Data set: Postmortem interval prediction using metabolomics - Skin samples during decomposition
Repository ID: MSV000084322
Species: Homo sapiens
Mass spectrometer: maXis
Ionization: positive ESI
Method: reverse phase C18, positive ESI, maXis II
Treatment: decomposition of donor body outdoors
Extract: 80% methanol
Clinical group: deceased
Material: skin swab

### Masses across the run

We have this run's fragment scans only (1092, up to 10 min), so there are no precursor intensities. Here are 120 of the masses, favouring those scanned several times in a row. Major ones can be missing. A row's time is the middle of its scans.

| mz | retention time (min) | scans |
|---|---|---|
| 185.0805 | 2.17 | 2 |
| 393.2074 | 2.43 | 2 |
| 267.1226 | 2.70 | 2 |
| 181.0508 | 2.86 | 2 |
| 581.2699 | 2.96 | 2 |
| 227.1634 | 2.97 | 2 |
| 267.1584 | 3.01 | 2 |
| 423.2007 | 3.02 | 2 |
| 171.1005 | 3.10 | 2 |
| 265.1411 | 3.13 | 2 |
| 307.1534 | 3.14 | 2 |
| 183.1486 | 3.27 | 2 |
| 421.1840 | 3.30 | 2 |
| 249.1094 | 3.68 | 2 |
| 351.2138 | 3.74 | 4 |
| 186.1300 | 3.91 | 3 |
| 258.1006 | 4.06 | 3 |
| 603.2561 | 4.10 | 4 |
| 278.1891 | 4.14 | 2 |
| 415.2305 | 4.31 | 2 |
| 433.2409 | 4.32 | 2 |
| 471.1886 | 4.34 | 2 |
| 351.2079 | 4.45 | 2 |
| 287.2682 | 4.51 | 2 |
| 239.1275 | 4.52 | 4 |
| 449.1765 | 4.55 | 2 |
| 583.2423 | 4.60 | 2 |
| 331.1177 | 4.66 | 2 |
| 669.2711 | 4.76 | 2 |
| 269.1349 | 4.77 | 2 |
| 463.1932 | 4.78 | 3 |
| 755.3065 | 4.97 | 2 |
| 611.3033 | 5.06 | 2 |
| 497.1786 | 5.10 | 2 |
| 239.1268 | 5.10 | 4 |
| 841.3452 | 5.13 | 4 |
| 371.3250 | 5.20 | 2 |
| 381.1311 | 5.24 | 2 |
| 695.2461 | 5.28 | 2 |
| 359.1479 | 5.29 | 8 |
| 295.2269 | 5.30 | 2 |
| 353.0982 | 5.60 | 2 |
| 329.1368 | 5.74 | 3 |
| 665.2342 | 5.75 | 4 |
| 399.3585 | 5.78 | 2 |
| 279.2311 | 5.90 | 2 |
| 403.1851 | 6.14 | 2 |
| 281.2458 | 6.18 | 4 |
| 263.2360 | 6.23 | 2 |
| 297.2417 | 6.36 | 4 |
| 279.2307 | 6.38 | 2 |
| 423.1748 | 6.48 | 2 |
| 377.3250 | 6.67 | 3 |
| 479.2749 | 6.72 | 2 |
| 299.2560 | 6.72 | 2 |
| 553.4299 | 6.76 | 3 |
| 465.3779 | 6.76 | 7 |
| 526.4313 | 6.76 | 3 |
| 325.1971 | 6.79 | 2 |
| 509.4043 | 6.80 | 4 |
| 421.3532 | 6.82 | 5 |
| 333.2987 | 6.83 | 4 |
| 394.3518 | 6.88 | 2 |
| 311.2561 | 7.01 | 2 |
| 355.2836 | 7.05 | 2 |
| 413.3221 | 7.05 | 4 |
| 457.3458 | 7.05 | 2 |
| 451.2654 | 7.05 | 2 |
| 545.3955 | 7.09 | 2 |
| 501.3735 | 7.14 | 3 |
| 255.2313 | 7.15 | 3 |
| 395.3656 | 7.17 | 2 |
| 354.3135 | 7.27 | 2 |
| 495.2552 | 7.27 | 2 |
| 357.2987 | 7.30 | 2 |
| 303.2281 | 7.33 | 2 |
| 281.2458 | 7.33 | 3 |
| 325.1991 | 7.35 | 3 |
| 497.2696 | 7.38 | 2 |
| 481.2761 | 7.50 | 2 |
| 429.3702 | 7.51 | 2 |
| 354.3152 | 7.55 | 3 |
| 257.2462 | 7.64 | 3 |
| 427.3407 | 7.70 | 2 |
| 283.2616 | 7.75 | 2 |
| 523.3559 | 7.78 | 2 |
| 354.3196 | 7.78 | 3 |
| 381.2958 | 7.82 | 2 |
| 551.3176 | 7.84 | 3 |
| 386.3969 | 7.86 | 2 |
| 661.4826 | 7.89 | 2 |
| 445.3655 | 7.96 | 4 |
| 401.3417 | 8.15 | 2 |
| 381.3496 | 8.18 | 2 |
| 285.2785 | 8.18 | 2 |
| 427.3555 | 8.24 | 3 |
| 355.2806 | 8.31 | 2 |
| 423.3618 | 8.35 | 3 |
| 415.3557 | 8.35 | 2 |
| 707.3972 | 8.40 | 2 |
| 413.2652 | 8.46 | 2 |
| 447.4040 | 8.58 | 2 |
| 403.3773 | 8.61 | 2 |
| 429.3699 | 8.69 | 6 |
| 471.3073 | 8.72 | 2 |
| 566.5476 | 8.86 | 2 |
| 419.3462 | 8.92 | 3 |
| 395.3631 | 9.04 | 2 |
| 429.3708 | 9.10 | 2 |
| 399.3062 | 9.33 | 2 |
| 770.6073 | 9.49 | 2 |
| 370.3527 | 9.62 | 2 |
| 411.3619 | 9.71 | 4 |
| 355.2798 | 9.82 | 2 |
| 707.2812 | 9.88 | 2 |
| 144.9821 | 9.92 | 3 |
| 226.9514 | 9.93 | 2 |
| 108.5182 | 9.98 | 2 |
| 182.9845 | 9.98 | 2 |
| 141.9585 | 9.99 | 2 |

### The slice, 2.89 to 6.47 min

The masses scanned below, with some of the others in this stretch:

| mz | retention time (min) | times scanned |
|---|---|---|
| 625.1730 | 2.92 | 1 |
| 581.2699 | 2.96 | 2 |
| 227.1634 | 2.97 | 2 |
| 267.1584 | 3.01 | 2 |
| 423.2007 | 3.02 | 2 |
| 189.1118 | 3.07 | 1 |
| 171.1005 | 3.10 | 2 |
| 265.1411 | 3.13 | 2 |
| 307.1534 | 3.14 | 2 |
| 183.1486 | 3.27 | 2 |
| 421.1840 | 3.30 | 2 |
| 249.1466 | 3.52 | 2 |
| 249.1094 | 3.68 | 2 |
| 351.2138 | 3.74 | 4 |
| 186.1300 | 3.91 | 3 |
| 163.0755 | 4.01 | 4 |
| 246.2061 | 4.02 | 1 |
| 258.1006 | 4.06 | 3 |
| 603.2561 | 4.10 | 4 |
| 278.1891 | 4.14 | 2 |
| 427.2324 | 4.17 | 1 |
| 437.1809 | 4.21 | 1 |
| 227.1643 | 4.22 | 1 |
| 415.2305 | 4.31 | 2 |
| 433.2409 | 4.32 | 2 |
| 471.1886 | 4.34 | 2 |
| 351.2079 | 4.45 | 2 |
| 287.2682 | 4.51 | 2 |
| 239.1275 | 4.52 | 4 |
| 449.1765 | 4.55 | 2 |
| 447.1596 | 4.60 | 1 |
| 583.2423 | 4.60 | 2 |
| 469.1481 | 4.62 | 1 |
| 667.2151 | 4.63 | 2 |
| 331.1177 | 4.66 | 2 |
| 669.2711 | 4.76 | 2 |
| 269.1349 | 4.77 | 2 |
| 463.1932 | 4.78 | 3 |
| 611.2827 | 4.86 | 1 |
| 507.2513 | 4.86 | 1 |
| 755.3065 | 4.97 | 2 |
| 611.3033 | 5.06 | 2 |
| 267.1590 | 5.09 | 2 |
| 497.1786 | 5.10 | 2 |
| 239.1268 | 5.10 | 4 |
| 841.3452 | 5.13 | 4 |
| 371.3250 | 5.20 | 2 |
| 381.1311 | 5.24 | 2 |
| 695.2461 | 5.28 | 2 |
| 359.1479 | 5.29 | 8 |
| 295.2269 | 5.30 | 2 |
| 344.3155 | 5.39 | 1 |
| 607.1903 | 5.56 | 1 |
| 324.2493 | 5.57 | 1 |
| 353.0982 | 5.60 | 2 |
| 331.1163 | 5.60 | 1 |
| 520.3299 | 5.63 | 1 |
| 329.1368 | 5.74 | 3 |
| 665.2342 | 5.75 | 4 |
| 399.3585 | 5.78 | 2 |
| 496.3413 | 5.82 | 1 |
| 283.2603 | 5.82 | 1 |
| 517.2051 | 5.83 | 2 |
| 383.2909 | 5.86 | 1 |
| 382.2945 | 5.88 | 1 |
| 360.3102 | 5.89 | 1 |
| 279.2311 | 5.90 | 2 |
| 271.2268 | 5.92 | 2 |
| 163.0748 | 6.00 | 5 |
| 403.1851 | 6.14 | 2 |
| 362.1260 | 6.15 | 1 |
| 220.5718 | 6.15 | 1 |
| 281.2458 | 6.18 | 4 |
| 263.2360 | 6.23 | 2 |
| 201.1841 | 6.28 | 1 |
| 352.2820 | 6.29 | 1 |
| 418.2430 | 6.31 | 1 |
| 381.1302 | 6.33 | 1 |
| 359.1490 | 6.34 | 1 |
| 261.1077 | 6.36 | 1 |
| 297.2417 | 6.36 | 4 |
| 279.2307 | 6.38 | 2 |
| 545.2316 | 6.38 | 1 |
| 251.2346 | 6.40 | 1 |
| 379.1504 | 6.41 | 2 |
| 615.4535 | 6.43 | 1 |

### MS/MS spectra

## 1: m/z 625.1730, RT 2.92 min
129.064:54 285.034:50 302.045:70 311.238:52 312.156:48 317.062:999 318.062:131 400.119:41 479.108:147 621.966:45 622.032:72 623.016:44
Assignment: Composition C28H33O16+; not identified further. (p = 0.99). Class: Flavonoids.
Peak formulas, by exact mass:
- 479.108 = C18H23O15+

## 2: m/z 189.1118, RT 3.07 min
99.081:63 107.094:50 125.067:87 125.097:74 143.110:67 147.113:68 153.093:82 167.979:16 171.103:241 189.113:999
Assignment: C9H17O4+; most likely C9H16O4 as [M+H]+. No structure assigned. (p = 0.96).
Structure candidates for C9H16O4 [M+H]+, most likely first:
- Azelaic acid, O=C(O)CCCCCCCC(=O)O (0.19)
- other (0.81)
Peak formulas, by exact mass:
- 99.081 = C6H11O+
- 125.097 = C8H13O+
- 171.103 = C9H15O3+
- 189.113 = C9H17O4+ precursor

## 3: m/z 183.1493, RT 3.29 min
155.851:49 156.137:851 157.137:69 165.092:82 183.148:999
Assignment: Composition C10H19N2O+; not identified further. (p = 0.97).
Peak formulas, by exact mass:
- 156.137 = C9H18NO+
- 183.148 = C10H19N2O+ precursor

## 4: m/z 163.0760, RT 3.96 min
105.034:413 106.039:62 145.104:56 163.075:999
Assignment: Composition C10H11O2+; not identified further. (p = 1.00).
Structure candidates, most likely first:
- Allyl benzoate, C=CCOC(=O)c1ccccc1 as [M+H]+ (0.38)
- Benzoylacetone, CC(=O)CC(=O)c1ccccc1 as [M+H]+ (0.11)
- 3-hydroxypropyl benzoate, O=C(OCCCO)c1ccccc1 as [M+H-H2O]+ (0.06)
- other (0.45)
Peak formulas, by exact mass:
- 105.034 = C7H5O+
- 163.075 = C10H11O2+ precursor

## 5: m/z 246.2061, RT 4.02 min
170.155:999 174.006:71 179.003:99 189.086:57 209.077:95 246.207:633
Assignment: C13H28NO3+; most likely C13H27NO3 as [M+H]+. No structure assigned. (p = 0.85).
Peak formulas, by exact mass:
- 170.155 = C10H20NO+
- 246.207 = C13H28NO3+ precursor

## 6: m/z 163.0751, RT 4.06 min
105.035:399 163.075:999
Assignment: Composition C10H11O2+; not identified further. Possibly formed in the source. (p = 0.97).
Peak formulas, by exact mass:
- 105.035 = C7H5O+
- 163.075 = C10H11O2+ precursor

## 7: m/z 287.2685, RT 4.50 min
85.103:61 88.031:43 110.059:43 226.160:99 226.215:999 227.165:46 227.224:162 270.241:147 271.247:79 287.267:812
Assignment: C16H35N2O2+; most likely C16H34N2O2 as [M+H]+. No structure assigned. A better scan would help confirm this. (p = 0.93).
Structure candidates for C16H34N2O2 [M+H]+, most likely first:
- N-[2-(2-hydroxyethylamino)ethyl]dodecanamide, CCCCCCCCCCCC(=O)NCCNCCO (0.42)
- other (0.58)
Peak formulas, by exact mass:
- 85.103 = C6H13+
- 110.059 = C6H8NO+
- 226.215 = C14H28NO+
- 270.241 = C16H32NO2+
- 287.267 = C16H35N2O2+ precursor

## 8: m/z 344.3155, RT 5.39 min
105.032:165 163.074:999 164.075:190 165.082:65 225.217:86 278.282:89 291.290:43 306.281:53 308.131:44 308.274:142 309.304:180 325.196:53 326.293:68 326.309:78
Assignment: Tentative composition C20H42NO3+.

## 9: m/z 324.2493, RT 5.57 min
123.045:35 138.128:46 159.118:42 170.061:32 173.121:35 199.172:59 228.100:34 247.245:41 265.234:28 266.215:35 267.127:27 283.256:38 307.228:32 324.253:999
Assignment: Composition C17H35NNaO3+; not identified further. This ion alone may not settle the call.

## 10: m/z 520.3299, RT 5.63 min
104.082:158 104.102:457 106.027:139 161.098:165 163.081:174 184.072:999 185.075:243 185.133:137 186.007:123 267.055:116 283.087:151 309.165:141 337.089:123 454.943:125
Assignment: Fragments with one fitting formula: 104.082 C3H10N3O+.

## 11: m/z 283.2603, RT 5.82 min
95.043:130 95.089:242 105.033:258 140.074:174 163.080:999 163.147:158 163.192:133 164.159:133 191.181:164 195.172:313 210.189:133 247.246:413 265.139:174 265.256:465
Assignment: Tentative composition C18H35O2+. A better scan would help confirm this. Some main peaks are unassigned, so the spectrum may be mixed.

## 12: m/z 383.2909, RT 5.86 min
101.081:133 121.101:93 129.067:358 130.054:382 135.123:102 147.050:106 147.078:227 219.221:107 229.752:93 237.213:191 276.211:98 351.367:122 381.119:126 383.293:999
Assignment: Probably FA 16:1 amide of glutamine, C21H38N2O4, as [M+H]+.

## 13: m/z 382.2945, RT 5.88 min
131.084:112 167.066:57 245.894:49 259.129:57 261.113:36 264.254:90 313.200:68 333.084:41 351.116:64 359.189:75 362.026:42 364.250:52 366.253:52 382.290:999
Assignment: Tentative composition C20H41NNaO4+. This ion alone may not settle the call.

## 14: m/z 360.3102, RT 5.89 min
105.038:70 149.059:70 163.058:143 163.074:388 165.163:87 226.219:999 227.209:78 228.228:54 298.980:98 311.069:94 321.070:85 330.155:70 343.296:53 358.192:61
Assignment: C20H42NO4+; most likely C20H41NO4 as [M+H]+. No structure assigned. A better scan would help confirm this. (p = 0.84).
Structure candidates for C20H41NO4 [M+H]+, most likely first:
- CCCCCCCCCCCCCC(=O)NCCOCCOCCO (in silico) (0.19)
- other (0.81)
Peak formulas, by exact mass:
- 165.163 = C12H21+
- 226.219 = C14H28NO+

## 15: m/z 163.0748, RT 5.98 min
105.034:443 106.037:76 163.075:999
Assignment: Composition C10H11O2+; not identified further. (p = 1.00).
Structure candidates, most likely first:
- Allyl benzoate, C=CCOC(=O)c1ccccc1 as [M+H]+ (0.38)
- Benzoylacetone, CC(=O)CC(=O)c1ccccc1 as [M+H]+ (0.11)
- 3-hydroxypropyl benzoate, O=C(OCCCO)c1ccccc1 as [M+H-H2O]+ (0.06)
- other (0.45)
Peak formulas, by exact mass:
- 105.034 = C7H5O+
- 163.075 = C10H11O2+ precursor

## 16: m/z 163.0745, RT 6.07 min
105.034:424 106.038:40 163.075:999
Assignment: Composition C10H11O2+; not identified further. (p = 1.00).
Structure candidates, most likely first:
- Allyl benzoate, C=CCOC(=O)c1ccccc1 as [M+H]+ (0.38)
- Benzoylacetone, CC(=O)CC(=O)c1ccccc1 as [M+H]+ (0.11)
- 3-hydroxypropyl benzoate, O=C(OCCCO)c1ccccc1 as [M+H-H2O]+ (0.06)
- other (0.45)
Peak formulas, by exact mass:
- 105.034 = C7H5O+
- 163.075 = C10H11O2+ precursor

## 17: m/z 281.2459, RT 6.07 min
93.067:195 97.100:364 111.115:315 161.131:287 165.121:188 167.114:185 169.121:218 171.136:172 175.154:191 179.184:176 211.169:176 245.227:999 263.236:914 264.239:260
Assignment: Composition C18H33O2+; not identified further. (p = 0.99).
Peak formulas, by exact mass:
- 97.100 = C7H13+
- 169.121 = C10H17O2+
- 171.136 = C10H19O2+
- 211.169 = C13H23O2+
- 245.227 = C18H29+
- 263.236 = C18H31O+

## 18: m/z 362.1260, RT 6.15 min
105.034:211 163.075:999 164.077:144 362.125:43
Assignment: Unknown.

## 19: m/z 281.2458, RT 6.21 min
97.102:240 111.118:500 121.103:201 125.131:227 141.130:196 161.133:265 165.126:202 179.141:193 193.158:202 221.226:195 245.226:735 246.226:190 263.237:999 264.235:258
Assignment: Composition C18H33O2+; not identified further. (p = 1.00). Class: Fatty Acyls.
Peak formulas, by exact mass:
- 97.102 = C7H13+
- 111.118 = C8H15+
- 125.131 = C9H17+
- 165.126 = C11H17O+
- 193.158 = C13H21O+
- 221.226 = C16H29+
- 245.226 = C18H29+
- 263.237 = C18H31O+

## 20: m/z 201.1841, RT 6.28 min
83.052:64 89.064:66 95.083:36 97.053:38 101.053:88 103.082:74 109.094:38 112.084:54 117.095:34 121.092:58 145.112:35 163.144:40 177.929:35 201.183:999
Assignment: Composition C12H25O2+; not identified further. A better scan would help confirm this.

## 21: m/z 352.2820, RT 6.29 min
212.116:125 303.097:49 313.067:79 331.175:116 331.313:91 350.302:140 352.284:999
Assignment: Composition C19H39NNaO3+; not identified further. This ion alone may not settle the call.

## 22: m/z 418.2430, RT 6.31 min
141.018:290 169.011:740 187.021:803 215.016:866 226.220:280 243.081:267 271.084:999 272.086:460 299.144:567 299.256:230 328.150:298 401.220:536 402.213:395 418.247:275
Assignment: Composition C20H36NO8+; not identified further. A better scan would help confirm this. Some main peaks are unassigned, so the spectrum may be mixed.

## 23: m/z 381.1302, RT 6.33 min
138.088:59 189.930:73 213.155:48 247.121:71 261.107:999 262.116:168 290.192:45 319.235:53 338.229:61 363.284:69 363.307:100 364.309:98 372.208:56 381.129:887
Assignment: Tentative composition C20H22NaO6+. A better scan would help confirm this. (p = 0.83).
Peak formulas, by exact mass:
- 261.107 = C13H18NaO4+
- 381.129 = C20H22NaO6+ precursor

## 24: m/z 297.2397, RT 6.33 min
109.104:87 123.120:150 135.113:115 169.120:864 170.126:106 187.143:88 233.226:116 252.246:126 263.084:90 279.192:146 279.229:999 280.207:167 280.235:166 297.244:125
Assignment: Composition C18H33O3+; not identified further. A better scan would help confirm this. Some main peaks are unassigned, so the spectrum may be mixed.

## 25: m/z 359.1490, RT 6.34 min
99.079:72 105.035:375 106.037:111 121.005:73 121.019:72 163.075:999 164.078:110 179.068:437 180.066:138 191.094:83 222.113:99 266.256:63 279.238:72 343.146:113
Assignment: C20H23O6+; most likely C20H22O6 as [M+H]+. No structure assigned. A better scan would help confirm this. (p = 0.84).
Peak formulas, by exact mass:
- 99.079 = C6H11O+
- 105.035 = C7H5O+
- 163.075 = C10H11O2+

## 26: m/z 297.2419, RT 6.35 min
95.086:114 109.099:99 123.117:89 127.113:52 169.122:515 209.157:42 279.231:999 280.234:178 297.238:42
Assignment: Composition C18H33O3+; not identified further. (p = 1.00).
Peak formulas, by exact mass:
- 95.086 = C7H11+
- 109.099 = C8H13+
- 123.117 = C9H15+
- 127.113 = C8H15O+
- 169.122 = C10H17O2+
- 279.231 = C18H31O2+

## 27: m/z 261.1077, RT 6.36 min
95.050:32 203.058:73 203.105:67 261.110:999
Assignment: C13H18NaO4+; most likely C13H18O4 as [M+Na]+. No structure assigned. (p = 0.92). Class: Benzene and substituted derivatives. This ion alone may not settle the call.
Peak formulas, by exact mass:
- 95.050 = C6H7O+
- 261.110 = C13H18NaO4+ precursor

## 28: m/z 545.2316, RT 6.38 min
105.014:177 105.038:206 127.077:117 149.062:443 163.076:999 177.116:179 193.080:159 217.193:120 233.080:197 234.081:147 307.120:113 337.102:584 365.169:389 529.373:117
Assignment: Tentative composition C29H37O10+. This ion alone may not settle the call. Some main peaks are unassigned, so the spectrum may be mixed.

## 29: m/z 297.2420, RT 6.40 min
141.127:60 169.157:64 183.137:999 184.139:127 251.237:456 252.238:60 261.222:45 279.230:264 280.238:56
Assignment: C18H33O3+; most likely C18H32O3 as [M+H]+. No structure assigned. (p = 0.90).
Peak formulas, by exact mass:
- 141.127 = C9H17O+
- 183.137 = C11H19O2+
- 251.237 = C17H31O+
- 261.222 = C18H29O+
- 279.230 = C18H31O2+

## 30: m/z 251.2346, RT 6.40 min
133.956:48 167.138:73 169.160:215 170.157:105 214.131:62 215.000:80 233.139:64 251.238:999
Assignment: Composition C17H31O+; not identified further. A better scan would help confirm this.

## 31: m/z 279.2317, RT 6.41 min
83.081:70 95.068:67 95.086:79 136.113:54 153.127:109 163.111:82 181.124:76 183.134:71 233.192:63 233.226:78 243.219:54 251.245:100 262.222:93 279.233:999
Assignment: Tentative composition C18H31O2+.

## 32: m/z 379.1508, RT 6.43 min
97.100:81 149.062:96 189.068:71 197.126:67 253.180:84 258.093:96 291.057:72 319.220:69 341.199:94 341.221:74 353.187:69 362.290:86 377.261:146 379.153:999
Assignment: Composition C21H24NaO5+; not identified further. This ion alone may not settle the call.

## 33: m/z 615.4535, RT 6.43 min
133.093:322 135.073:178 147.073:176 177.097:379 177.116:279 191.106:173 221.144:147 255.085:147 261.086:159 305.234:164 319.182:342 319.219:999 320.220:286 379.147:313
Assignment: Appears at about the same time as scan 29, and the two masses fit one molecule, C18H32O3, as [M+H]+ there and [2M+Na]+ here. The ion is then C36H64NaO6+.

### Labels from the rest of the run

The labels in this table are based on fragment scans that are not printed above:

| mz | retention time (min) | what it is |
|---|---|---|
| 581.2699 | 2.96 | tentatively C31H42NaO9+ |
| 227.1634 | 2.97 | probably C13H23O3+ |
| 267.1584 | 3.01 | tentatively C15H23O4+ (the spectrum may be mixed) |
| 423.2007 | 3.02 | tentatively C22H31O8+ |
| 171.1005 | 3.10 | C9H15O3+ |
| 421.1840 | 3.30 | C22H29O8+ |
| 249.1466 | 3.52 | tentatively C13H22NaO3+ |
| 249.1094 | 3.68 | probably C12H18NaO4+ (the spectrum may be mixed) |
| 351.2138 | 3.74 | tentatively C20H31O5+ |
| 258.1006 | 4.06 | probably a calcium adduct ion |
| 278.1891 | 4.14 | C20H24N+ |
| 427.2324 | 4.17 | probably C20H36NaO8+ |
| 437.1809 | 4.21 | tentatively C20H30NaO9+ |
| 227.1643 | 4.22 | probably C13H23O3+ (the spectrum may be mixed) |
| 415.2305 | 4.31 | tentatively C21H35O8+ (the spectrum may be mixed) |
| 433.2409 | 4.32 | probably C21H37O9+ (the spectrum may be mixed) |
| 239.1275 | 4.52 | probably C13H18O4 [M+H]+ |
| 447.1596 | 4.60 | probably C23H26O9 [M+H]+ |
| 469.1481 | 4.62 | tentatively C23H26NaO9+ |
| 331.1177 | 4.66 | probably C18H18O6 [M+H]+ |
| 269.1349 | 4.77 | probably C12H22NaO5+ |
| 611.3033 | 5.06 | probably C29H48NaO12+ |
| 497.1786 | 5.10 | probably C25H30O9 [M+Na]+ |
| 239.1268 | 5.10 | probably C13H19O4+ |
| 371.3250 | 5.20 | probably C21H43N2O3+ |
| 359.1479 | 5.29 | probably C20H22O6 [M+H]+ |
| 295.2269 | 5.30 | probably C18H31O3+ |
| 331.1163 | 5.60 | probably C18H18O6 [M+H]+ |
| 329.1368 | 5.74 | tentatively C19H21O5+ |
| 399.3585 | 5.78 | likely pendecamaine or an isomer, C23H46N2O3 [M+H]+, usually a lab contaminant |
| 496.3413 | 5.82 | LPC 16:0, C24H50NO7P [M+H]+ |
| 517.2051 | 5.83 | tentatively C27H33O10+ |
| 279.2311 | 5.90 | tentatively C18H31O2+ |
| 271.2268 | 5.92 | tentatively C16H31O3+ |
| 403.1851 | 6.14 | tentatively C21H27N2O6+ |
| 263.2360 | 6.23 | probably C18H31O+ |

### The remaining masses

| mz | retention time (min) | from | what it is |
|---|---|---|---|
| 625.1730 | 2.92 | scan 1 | C28H33O16+ |
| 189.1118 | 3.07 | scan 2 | probably C9H16O4 [M+H]+ |
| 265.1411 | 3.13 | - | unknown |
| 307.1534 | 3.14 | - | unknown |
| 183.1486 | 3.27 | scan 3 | C10H19N2O+ |
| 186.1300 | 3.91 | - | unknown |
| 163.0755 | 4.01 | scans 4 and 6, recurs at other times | C10H11O2+ (perhaps background, or a peak's tail) |
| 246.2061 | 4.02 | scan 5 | probably C13H27NO3 [M+H]+ |
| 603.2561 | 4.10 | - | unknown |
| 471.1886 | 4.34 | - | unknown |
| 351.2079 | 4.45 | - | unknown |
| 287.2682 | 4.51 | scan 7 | probably C16H34N2O2 [M+H]+ |
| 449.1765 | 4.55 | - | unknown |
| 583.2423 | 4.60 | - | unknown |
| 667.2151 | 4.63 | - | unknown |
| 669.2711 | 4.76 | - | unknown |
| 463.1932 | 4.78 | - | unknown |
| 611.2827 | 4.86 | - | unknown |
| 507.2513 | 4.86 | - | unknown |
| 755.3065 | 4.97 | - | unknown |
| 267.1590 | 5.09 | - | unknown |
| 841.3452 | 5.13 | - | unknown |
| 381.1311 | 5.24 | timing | probably [M+Na]+ of the molecule that gives 359.1479 (C20H22O6) |
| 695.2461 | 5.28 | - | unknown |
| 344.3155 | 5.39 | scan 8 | tentatively C20H42NO3+ |
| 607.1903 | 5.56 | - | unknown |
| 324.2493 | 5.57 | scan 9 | probably C17H35NNaO3+ |
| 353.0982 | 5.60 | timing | probably [M+Na]+ of the molecule that gives 331.1163 (C18H18O6) |
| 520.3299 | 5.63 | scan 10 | unknown |
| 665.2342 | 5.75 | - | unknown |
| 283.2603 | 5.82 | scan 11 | tentatively C18H35O2+ (the spectrum may be mixed) |
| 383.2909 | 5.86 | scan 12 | likely FA 16:1 amide of glutamine, C21H38N2O4 [M+H]+ |
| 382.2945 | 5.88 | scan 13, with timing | probably [M+Na]+ of the molecule that gives 360.3102 (C20H41NO4) |
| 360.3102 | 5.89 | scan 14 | probably C20H41NO4 [M+H]+ |
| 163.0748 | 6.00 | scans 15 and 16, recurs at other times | C10H11O2+ (perhaps background, or a peak's tail) |
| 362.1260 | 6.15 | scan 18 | unknown |
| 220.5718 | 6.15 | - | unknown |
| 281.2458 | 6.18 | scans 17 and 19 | C18H33O2+ |
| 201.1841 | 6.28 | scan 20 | probably C12H25O2+ |
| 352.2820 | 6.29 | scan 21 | probably C19H39NNaO3+ |
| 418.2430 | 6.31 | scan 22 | probably C20H36NO8+ (the spectrum may be mixed) |
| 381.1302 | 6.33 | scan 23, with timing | probably [M+Na]+ of the molecule that gives 359.1490 (C20H22O6) |
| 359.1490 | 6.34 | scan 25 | probably C20H22O6 [M+H]+ |
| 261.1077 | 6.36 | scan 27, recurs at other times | probably C13H18O4 [M+Na]+ (perhaps background, or a peak's tail) |
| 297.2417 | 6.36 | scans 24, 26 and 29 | probably C18H32O3 [M+H]+ |
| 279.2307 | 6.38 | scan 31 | tentatively C18H31O2+ |
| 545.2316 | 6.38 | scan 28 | tentatively C29H37O10+ (the spectrum may be mixed) |
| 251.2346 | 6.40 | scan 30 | probably C17H31O+ |
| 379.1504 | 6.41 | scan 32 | probably C21H24NaO5+ |
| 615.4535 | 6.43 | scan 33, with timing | probably [2M+Na]+ of the molecule that gives 297.2417 (C18H32O3) |

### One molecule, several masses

- At 5.29 min, 2 masses probably come from one molecule, C20H22O6: 359.1479 [M+H]+ and 381.1311 [M+Na]+.
- At 5.60 min, 2 masses probably come from one molecule, C18H18O6: 331.1163 [M+H]+ and 353.0982 [M+Na]+.
- At 5.89 min, 2 masses probably come from one molecule, C20H41NO4: 360.3102 [M+H]+ and 382.2945 [M+Na]+.
- At 6.34 min, 2 masses probably come from one molecule, C20H22O6: 359.1490 [M+H]+ and 381.1302 [M+Na]+.
- At 6.36 min, 2 masses probably come from one molecule, C18H32O3: 297.2417 [M+H]+ and 615.4535 [2M+Na]+.